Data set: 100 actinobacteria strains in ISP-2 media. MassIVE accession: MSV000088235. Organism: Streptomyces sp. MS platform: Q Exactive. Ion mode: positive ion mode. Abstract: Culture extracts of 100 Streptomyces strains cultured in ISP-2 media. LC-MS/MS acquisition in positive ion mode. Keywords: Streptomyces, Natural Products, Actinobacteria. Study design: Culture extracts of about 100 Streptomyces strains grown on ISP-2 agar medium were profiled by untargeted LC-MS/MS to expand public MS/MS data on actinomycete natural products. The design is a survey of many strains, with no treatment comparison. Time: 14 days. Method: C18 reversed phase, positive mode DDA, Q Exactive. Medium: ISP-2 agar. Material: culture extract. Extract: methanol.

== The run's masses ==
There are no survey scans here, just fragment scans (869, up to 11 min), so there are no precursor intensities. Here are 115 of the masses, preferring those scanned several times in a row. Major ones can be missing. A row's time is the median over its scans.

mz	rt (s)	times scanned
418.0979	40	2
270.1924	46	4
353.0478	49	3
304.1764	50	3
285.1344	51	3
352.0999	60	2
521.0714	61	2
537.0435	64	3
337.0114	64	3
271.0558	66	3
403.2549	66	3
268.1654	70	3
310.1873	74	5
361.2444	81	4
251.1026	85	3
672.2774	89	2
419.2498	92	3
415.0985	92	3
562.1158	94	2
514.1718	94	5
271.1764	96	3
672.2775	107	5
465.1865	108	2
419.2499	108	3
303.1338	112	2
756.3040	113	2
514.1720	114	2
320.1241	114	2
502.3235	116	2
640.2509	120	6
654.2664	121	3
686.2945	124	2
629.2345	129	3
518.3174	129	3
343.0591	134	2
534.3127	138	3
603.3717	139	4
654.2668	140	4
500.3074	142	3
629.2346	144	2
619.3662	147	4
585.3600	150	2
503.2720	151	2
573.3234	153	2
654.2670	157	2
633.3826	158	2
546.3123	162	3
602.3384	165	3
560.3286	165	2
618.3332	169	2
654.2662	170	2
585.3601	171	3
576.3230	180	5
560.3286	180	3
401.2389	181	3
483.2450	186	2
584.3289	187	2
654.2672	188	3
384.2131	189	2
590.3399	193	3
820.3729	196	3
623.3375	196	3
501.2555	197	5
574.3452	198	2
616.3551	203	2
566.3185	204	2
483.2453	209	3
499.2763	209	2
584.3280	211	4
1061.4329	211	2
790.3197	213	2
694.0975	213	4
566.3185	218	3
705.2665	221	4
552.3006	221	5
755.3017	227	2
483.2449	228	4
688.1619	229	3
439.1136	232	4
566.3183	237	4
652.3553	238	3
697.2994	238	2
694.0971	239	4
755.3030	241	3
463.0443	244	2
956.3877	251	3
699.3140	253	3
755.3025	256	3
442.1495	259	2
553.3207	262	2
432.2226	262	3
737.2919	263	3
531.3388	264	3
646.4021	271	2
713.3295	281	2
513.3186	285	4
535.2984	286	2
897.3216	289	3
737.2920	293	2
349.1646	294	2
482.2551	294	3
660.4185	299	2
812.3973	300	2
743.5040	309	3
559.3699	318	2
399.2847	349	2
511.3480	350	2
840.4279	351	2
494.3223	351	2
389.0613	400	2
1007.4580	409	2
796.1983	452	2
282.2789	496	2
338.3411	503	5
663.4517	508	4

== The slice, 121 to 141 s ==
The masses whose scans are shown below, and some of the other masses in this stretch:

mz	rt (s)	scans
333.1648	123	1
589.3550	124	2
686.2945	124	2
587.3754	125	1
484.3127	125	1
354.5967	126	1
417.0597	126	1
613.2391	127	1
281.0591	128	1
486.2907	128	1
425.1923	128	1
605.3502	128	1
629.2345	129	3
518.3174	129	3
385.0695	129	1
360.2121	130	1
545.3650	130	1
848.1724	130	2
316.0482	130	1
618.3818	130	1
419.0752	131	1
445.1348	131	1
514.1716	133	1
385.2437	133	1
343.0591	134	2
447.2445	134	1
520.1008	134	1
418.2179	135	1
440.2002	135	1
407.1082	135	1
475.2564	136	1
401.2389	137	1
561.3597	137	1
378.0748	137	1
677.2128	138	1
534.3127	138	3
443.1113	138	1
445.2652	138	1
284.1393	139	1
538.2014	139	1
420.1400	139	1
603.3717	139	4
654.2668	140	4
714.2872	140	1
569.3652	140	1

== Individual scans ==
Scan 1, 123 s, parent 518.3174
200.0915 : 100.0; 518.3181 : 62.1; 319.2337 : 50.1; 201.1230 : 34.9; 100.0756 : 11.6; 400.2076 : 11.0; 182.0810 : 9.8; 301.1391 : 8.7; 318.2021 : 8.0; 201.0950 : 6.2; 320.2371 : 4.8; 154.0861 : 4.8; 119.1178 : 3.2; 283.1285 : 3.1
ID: Likely formula C23H43N5O8 ([M+H]+, ion C23H44N5O8+). Estimated probability 0.99.
Peaks: 100.0756 = C5H10NO+; 154.0861 = C8H12NO2+; 182.0810 = C9H12NO3+; 200.0915 = C9H14NO4+; 301.1391 = C13H21N2O6+; 318.2021 = C14H28N3O5+; 319.2337 = C14H31N4O4+; 400.2076 = C18H30N3O7+; 518.3181 = precursor
Candidates for C23H43N5O8 [M+H]+, with the chance of each: NCCCCCN(O)C(=O)CCC(=O)NCCCCCN(O)C(=O)CCC(=O)NCCCCC(=O)O (in silico): 9%; CC(C)C(NC(=O)CCC(=O)N(O)CCCCCNC(=O)CCC(=O)N(O)CCCCCN)C(=O)O (in silico): 8%; other: 83%

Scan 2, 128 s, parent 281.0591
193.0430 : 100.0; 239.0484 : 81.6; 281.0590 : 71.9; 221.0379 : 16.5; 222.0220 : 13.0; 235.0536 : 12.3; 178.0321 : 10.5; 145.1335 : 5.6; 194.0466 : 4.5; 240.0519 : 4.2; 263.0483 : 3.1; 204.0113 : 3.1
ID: Composition C12H13N2O4S+; not identified further. Estimated probability 1.00.
Peaks: 178.0321 = C9H8NOS+; 193.0430 = C9H9N2OS+ loss of C3H4O3; 221.0379 = C10H9N2O2S+ loss of C2H4O2; 222.0220 = C10H8NO3S+ loss of C2H5NO; 235.0536 = C11H11N2O2S+ loss of CH2O2; 239.0484 = C10H11N2O3S+ loss of C2H2O; 281.0590 = precursor

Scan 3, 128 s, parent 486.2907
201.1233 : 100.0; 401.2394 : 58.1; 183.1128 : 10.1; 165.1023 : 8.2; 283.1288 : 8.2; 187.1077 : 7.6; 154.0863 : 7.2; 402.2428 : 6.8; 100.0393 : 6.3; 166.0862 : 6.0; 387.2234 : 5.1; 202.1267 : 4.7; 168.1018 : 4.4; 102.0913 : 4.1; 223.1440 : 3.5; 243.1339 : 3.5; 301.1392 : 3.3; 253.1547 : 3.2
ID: Likely formula C22H39N5O7 ([M+H]+, ion C22H40N5O7+). A better scan would help confirm this. Estimated probability 0.82.
Peaks: 100.0393 = C4H6NO2+; 102.0913 = C5H12NO+; 154.0863 = C8H12NO2+; 165.1023 = C9H13N2O+; 166.0862 = C9H12NO2+; 168.1018 = C9H14NO2+; 183.1128 = C9H15N2O2+; 187.1077 = C8H15N2O3+; 283.1288 = C13H19N2O5+; 387.2234 = C17H31N4O6+ loss of C5H9NO; 401.2394 = C18H33N4O6+ loss of C4H7NO

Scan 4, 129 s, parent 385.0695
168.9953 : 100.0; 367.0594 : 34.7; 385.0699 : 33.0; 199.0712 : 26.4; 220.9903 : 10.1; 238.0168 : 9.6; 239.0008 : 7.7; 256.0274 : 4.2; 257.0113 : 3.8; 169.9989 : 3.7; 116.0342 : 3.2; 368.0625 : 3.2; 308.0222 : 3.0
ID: Losses from the precursor: H2O to 367.0594. Ranked ion formulas (unconfirmed): C15H17N2O8S+ 0.67. Top candidate: [M+H]+ of C15H16N2O8S. If C15H17N2O8S+: assigned product ions: 367.0594 C15H15N2O7S+, 256.0274 C10H10NO5S+, 239.0008 C10H7O5S+, 238.0168 C10H8NO4S+, 199.0712 C8H11N2O4+, 168.9953 C7H5O3S+. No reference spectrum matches.

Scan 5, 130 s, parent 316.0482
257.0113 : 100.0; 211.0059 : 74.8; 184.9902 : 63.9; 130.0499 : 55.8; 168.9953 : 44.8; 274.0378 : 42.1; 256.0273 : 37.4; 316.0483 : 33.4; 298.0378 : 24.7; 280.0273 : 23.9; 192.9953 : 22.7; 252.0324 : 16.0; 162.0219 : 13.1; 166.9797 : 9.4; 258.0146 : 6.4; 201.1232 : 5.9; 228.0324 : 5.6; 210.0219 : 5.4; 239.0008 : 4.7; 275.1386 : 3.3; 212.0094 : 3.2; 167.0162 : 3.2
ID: Likely formula C12H13NO7S ([M+H]+, ion C12H14NO7S+). Estimated probability 1.00. Likely class: Carboxylic acids and derivatives.
Peaks: 130.0499 = C5H8NO3+; 162.0219 = C5H8NO3S+; 168.9953 = C7H5O3S+; 184.9902 = C7H5O4S+; 192.9953 = C9H5O3S+; 210.0219 = C9H8NO3S+; 211.0059 = C9H7O4S+; 228.0324 = C9H10NO4S+ loss of C3H4O3; 239.0008 = C10H7O5S+ loss of C2H7NO2; 252.0324 = C11H10NO4S+ loss of CH2O2 + H2O; 256.0273 = C10H10NO5S+ loss of C2H4O2; 257.0113 = C10H9O6S+ loss of C2H5NO; 274.0378 = C10H12NO6S+ loss of C2H2O; 280.0273 = C12H10NO5S+ loss of 2 H2O; 298.0378 = C12H12NO6S+ loss of H2O; 316.0483 = precursor

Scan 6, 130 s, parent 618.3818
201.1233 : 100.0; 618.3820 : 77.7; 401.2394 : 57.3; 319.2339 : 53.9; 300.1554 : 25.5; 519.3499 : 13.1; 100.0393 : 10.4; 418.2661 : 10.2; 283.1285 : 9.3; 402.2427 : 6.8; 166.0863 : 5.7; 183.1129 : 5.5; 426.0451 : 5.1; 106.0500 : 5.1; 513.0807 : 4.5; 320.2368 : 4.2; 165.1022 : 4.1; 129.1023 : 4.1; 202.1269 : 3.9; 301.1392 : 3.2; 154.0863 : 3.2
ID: Likely formula C27H51N7O9 ([M+H]+, ion C27H52N7O9+). Estimated probability 0.99.
Peaks: 100.0393 = C4H6NO2+; 106.0500 = C3H8NO3+; 129.1023 = C6H13N2O+; 165.1022 = C9H13N2O+; 166.0863 = C9H12NO2+; 183.1129 = C9H15N2O2+; 283.1285 = C13H19N2O5+; 319.2339 = C14H31N4O4+; 401.2394 = C18H33N4O6+; 418.2661 = C18H36N5O6+; 519.3499 = C23H47N6O7+ loss of C4H5NO2; 618.3820 = precursor
Candidates for C27H51N7O9 [M+H]+, with the chance of each: NCCCCCN(O)C(=O)CCC(=O)NCCCCCN(O)C(=O)CCC(=O)NCCCCCN(O)C(=O)CCC(N)=O (in silico): 13%; other: 87%

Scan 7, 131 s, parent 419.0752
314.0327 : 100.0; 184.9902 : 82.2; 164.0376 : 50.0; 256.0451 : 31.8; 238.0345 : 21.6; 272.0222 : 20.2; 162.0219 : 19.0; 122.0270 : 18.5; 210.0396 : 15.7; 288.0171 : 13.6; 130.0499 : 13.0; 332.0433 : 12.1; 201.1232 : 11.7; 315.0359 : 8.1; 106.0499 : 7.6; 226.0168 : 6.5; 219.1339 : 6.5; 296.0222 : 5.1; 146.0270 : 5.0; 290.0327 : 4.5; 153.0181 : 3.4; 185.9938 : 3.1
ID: Ranked ion formulas (unconfirmed): C15H19N2O10S+ 0.74. Top candidate: [M+H]+ of C15H18N2O10S. If C15H19N2O10S+: assigned ions: 332.0433 C12H14NO8S+, 314.0327 C12H12NO7S+, 296.0222 C12H10NO6S+, 290.0327 C10H12NO7S+, 288.0171 C10H10NO7S+, 272.0222 C10H10NO6S+, 256.0451 C10H10NO7+, 238.0345 C10H8NO6+, 226.0168 C9H8NO4S+, 210.0396 C9H8NO5+, 184.9902 C7H5O4S+, 164.0376 C5H10NO3S+, 162.0219 C5H8NO3S+, 146.0270 C5H8NO2S+, 130.0499 C5H8NO3+, 122.0270 C3H8NO2S+, 106.0499 C3H8NO3+. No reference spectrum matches.

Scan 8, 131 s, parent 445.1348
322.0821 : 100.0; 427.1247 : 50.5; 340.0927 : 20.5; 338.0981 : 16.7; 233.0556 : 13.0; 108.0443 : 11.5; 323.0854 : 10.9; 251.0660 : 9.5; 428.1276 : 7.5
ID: Losses from the precursor: H2O to 427.1247. Ranked ion formulas (unconfirmed): C20H21N4O8+ 0.53. Top candidate: [M+H]+ of C20H20N4O8. If C20H21N4O8+: peaks explained: 427.1247 C20H19N4O7+, 340.0927 C17H14N3O5+, 338.0981 C14H16N3O7+, 322.0821 C17H12N3O4+, 251.0660 C11H11N2O5+, 233.0556 C11H9N2O4+, 108.0443 C6H6NO+. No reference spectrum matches.

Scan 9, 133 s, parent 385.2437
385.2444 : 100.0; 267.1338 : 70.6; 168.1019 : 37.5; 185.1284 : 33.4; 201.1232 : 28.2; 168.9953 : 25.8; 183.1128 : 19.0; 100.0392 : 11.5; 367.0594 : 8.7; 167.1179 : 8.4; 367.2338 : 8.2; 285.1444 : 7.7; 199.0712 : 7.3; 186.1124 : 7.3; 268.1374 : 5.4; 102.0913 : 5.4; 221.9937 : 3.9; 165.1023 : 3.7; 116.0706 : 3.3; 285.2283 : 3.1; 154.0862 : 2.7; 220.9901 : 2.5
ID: Likely formula C18H32N4O5 ([M+H]+, ion C18H33N4O5+). Estimated probability 0.81.
Peaks: 100.0392 = C4H6NO2+; 102.0913 = C5H12NO+; 116.0706 = C5H10NO2+; 165.1023 = C9H13N2O+; 167.1179 = C9H15N2O+; 168.1019 = C9H14NO2+; 183.1128 = C9H15N2O2+; 185.1284 = C9H17N2O2+; 186.1124 = C9H16NO3+; 199.0712 = C8H11N2O4+; 267.1338 = C13H19N2O4+; 285.1444 = C13H21N2O5+; 285.2283 = C14H29N4O2+; 367.2338 = C18H31N4O4+ loss of H2O; 385.2444 = precursor

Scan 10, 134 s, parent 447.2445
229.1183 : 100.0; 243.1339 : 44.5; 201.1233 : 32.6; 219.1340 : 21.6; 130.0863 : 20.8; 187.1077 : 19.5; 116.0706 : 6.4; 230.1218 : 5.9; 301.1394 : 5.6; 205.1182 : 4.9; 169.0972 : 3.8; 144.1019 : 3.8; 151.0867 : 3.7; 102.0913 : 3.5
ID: Likely formula C19H34N4O8 ([M+H]+, ion C19H35N4O8+). Estimated probability 0.98. Likely class: Fatty Acyls.
Peaks: 116.0706 = C5H10NO2+; 130.0863 = C6H12NO2+; 187.1077 = C8H15N2O3+; 205.1182 = C8H17N2O4+; 219.1340 = C9H19N2O4+; 229.1183 = C10H17N2O4+; 243.1339 = C11H19N2O4+; 301.1394 = C13H21N2O6+

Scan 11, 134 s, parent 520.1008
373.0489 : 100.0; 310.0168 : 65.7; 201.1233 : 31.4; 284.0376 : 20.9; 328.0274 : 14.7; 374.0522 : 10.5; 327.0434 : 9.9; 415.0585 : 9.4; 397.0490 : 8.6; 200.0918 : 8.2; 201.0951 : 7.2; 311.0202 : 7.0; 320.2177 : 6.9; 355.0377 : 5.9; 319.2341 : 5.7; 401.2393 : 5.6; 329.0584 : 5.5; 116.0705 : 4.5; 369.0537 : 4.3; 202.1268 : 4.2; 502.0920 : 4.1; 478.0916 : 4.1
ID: Ranked ion formulas (unconfirmed): C19H20F2N3O12+ 0.18; C20H21F3N3O8S+ 0.18; C22H22N3O10S+ 0.15. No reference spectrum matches.

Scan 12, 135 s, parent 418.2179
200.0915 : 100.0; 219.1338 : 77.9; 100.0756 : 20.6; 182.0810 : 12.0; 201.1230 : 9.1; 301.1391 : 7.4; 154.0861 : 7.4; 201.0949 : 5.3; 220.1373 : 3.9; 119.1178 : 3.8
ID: Likely formula C18H31N3O8 ([M+H]+, ion C18H32N3O8+). Estimated probability 0.92.
Peaks: 100.0756 = C5H10NO+; 154.0861 = C8H12NO2+; 182.0810 = C9H12NO3+; 200.0915 = C9H14NO4+; 219.1338 = C9H19N2O4+; 301.1391 = C13H21N2O6+

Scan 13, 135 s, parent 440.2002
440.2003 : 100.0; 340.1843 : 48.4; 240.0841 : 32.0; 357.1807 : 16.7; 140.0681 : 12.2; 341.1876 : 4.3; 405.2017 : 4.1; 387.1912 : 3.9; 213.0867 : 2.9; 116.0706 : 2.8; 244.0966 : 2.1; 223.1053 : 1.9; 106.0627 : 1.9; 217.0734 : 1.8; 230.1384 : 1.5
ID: Comes out with scan 12, and together they fit one molecule, C18H31N3O8, as [M+H]+ there and [M+Na]+ here. So this ion is probably C18H31N3NaO8+.
Peaks: 116.0706 = C5H10NO2+; 140.0681 = C5H11NNaO2+; 213.0867 = C9H13N2O4+; 240.0841 = C9H15NNaO5+; 340.1843 = C14H27N3NaO5+; 440.2003 = precursor

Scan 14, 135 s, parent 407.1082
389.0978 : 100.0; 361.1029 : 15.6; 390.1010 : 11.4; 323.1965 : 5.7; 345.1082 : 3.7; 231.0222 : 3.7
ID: Level 4: C18H18N2O9 | [M+H]+.
Peaks: 361.1029 = C17H17N2O7+ loss of CH2O2; 389.0978 = C18H17N2O8+ loss of H2O

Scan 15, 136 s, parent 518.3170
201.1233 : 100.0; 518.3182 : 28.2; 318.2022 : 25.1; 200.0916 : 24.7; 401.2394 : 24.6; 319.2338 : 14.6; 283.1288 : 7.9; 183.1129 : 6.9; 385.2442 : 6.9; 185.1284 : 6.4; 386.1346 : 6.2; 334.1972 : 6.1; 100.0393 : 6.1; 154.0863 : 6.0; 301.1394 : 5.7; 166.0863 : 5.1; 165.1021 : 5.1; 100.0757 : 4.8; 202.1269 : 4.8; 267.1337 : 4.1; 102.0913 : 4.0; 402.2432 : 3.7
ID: Tentative composition C23H44N5O8+. Estimated probability 0.56.
Peaks: 100.0393 = C4H6NO2+; 100.0757 = C5H10NO+; 102.0913 = C5H12NO+; 154.0863 = C8H12NO2+; 165.1021 = C9H13N2O+; 166.0863 = C9H12NO2+; 183.1129 = C9H15N2O2+; 185.1284 = C9H17N2O2+; 200.0916 = C9H14NO4+; 267.1337 = C13H19N2O4+; 283.1288 = C13H19N2O5+; 301.1394 = C13H21N2O6+; 318.2022 = C14H28N3O5+; 319.2338 = C14H31N4O4+; 334.1972 = C14H28N3O6+; 385.2442 = C18H33N4O5+; 401.2394 = C18H33N4O6+; 518.3182 = precursor

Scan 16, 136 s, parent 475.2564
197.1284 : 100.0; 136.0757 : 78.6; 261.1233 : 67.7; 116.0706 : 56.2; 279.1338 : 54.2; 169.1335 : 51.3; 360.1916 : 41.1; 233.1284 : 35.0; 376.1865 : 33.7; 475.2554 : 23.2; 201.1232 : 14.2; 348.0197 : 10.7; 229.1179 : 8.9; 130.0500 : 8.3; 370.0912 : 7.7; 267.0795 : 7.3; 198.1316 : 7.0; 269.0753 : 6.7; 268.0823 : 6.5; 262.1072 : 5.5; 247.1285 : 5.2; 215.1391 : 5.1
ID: Likely formula C24H34N4O6 ([M+H]+, ion C24H35N4O6+). Estimated probability 0.97.
Peaks: 116.0706 = C5H10NO2+; 130.0500 = C5H8NO3+; 136.0757 = C8H10NO+; 169.1335 = C9H17N2O+; 197.1284 = C10H17N2O2+; 215.1391 = C10H19N2O3+; 229.1179 = C10H17N2O4+; 233.1284 = C13H17N2O2+; 247.1285 = C10H19N2O5+; 261.1233 = C14H17N2O3+; 262.1072 = C14H16NO4+; 268.0823 = C12H14NO6+; 279.1338 = C14H19N2O4+; 360.1916 = C19H26N3O4+; 376.1865 = C19H26N3O5+ loss of C5H9NO; 475.2554 = precursor
Candidates for C24H34N4O6 [M+H]+, with the chance of each: CC(C)C(N)C(=O)N1CCCC1C(=O)NC(Cc1ccc(O)cc1)C(=O)N1CCCC1C(=O)O (in silico): 23%; other: 77%

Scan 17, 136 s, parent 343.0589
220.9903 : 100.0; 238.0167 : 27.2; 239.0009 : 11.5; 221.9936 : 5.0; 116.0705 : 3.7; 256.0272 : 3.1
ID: Ranked ion formulas (unconfirmed): C13H15N2O7S+ 0.82; C16H12ClN4O3+ 0.10. Top candidate: [M+H]+ of C13H14N2O7S. If C13H15N2O7S+: assigned ions: 239.0009 C10H7O5S+, 238.0167 C10H8NO4S+. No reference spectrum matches.

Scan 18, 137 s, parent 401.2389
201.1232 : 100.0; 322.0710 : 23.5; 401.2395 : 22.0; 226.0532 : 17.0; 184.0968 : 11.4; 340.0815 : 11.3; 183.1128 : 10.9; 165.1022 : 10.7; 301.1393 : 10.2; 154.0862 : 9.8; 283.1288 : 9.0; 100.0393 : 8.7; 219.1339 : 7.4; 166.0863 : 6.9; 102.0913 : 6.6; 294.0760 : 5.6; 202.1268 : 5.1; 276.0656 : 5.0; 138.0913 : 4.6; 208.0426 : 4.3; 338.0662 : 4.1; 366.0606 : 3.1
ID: Composition C18H33N4O6+; not identified further. Estimated probability 1.00. Likely class: Macrolactams. May be an in-source fragment.
Peaks: 100.0393 = C4H6NO2+; 102.0913 = C5H12NO+; 138.0913 = C8H12NO+; 154.0862 = C8H12NO2+; 165.1022 = C9H13N2O+; 166.0863 = C9H12NO2+; 183.1128 = C9H15N2O2+; 184.0968 = C9H14NO3+; 219.1339 = C9H19N2O4+; 283.1288 = C13H19N2O5+; 301.1393 = C13H21N2O6+; 401.2395 = precursor

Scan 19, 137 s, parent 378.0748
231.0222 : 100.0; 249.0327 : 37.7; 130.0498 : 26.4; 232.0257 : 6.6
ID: Likely formula C16H15N3O6S ([M+H]+, ion C16H16N3O6S+). Estimated probability 0.93. Likely class: Carboxylic acids and derivatives.
Peaks: 130.0498 = C5H8NO3+; 231.0222 = C11H7N2O2S+; 249.0327 = C11H9N2O3S+

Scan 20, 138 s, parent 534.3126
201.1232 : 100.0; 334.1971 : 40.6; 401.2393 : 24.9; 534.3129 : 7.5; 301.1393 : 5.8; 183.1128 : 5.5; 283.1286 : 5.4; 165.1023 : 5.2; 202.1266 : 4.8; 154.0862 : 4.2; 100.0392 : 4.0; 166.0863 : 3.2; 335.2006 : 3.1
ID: Likely formula C23H43N5O9 ([M+H]+, ion C23H44N5O9+). Estimated probability 0.98.
Peaks: 100.0392 = C4H6NO2+; 154.0862 = C8H12NO2+; 165.1023 = C9H13N2O+; 183.1128 = C9H15N2O2+; 283.1286 = C13H19N2O5+; 301.1393 = C13H21N2O6+; 334.1971 = C14H28N3O6+; 401.2393 = C18H33N4O6+; 534.3129 = precursor

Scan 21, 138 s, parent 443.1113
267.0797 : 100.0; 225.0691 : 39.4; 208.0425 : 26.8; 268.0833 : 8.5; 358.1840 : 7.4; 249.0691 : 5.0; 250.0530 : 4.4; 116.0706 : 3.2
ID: Losses from the precursor: C6H8O6 to 267.0797. Ranked ion formulas (unconfirmed): C18H23N2O9S+ 0.37. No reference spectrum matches.

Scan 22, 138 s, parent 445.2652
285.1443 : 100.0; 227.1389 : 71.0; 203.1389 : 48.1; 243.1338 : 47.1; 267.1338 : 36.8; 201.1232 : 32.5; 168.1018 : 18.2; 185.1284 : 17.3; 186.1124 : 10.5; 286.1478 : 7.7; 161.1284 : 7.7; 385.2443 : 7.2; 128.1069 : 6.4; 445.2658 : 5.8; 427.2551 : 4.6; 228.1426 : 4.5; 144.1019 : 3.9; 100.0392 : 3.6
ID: Likely formula C20H36N4O7 ([M+H]+, ion C20H37N4O7+). A better scan would help confirm this. Estimated probability 0.91.
Peaks: 128.1069 = C7H14NO+; 161.1284 = C7H17N2O2+; 168.1018 = C9H14NO2+; 185.1284 = C9H17N2O2+; 186.1124 = C9H16NO3+; 203.1389 = C9H19N2O3+; 227.1389 = C11H19N2O3+; 243.1338 = C11H19N2O4+; 267.1338 = C13H19N2O4+; 285.1443 = C13H21N2O5+; 385.2443 = C18H33N4O5+ loss of C2H4O2; 427.2551 = C20H35N4O6+ loss of H2O; 445.2658 = precursor

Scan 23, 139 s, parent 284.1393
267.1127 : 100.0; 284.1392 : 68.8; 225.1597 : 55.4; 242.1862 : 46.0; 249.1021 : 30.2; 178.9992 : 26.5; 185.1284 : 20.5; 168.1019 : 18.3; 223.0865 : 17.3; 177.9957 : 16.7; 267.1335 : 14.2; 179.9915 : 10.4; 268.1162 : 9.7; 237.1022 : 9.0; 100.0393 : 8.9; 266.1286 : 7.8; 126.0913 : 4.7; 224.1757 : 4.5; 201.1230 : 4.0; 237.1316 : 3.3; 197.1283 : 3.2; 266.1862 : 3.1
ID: Composition C16H18N3O2+; not identified further.

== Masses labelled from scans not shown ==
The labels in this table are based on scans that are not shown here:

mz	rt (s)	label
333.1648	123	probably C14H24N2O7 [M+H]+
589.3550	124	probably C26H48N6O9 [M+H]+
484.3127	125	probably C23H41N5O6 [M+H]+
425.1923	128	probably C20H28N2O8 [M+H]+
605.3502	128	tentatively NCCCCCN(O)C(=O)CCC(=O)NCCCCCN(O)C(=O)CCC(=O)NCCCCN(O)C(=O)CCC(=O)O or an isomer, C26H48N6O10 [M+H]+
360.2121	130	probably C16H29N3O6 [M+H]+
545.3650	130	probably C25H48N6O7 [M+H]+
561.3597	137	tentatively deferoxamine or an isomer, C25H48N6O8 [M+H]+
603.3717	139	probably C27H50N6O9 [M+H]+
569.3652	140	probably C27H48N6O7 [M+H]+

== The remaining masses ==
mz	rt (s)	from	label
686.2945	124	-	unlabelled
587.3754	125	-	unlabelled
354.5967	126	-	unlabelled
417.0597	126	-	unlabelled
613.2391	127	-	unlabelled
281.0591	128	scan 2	C12H13N2O4S+
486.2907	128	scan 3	probably C22H39N5O7 [M+H]+
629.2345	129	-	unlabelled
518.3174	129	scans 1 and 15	probably C23H43N5O8 [M+H]+
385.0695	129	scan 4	unlabelled
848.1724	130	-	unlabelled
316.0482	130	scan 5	probably C12H13NO7S [M+H]+
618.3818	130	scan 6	probably C27H51N7O9 [M+H]+
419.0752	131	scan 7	unlabelled
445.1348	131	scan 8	unlabelled
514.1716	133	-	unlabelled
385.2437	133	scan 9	probably C18H32N4O5 [M+H]+
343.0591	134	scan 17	unlabelled
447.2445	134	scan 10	probably C19H34N4O8 [M+H]+
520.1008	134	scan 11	unlabelled
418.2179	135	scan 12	probably C18H31N3O8 [M+H]+
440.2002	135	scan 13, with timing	probably [M+Na]+ of the molecule that gives 418.2179 (C18H31N3O8)
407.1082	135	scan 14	probably C18H18N2O9 [M+H]+
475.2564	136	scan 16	probably C24H34N4O6 [M+H]+
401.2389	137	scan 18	C18H33N4O6+
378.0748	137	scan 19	probably C16H15N3O6S [M+H]+
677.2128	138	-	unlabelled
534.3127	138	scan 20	probably C23H43N5O9 [M+H]+
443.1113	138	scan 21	unlabelled
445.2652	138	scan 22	probably C20H36N4O7 [M+H]+
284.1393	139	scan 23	probably C16H18N3O2+
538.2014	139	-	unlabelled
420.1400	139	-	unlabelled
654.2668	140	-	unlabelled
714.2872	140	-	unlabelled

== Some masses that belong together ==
- At 135 s, 2 masses probably come from one molecule, C18H31N3O8: 418.2179 [M+H]+ and 440.2002 [M+Na]+.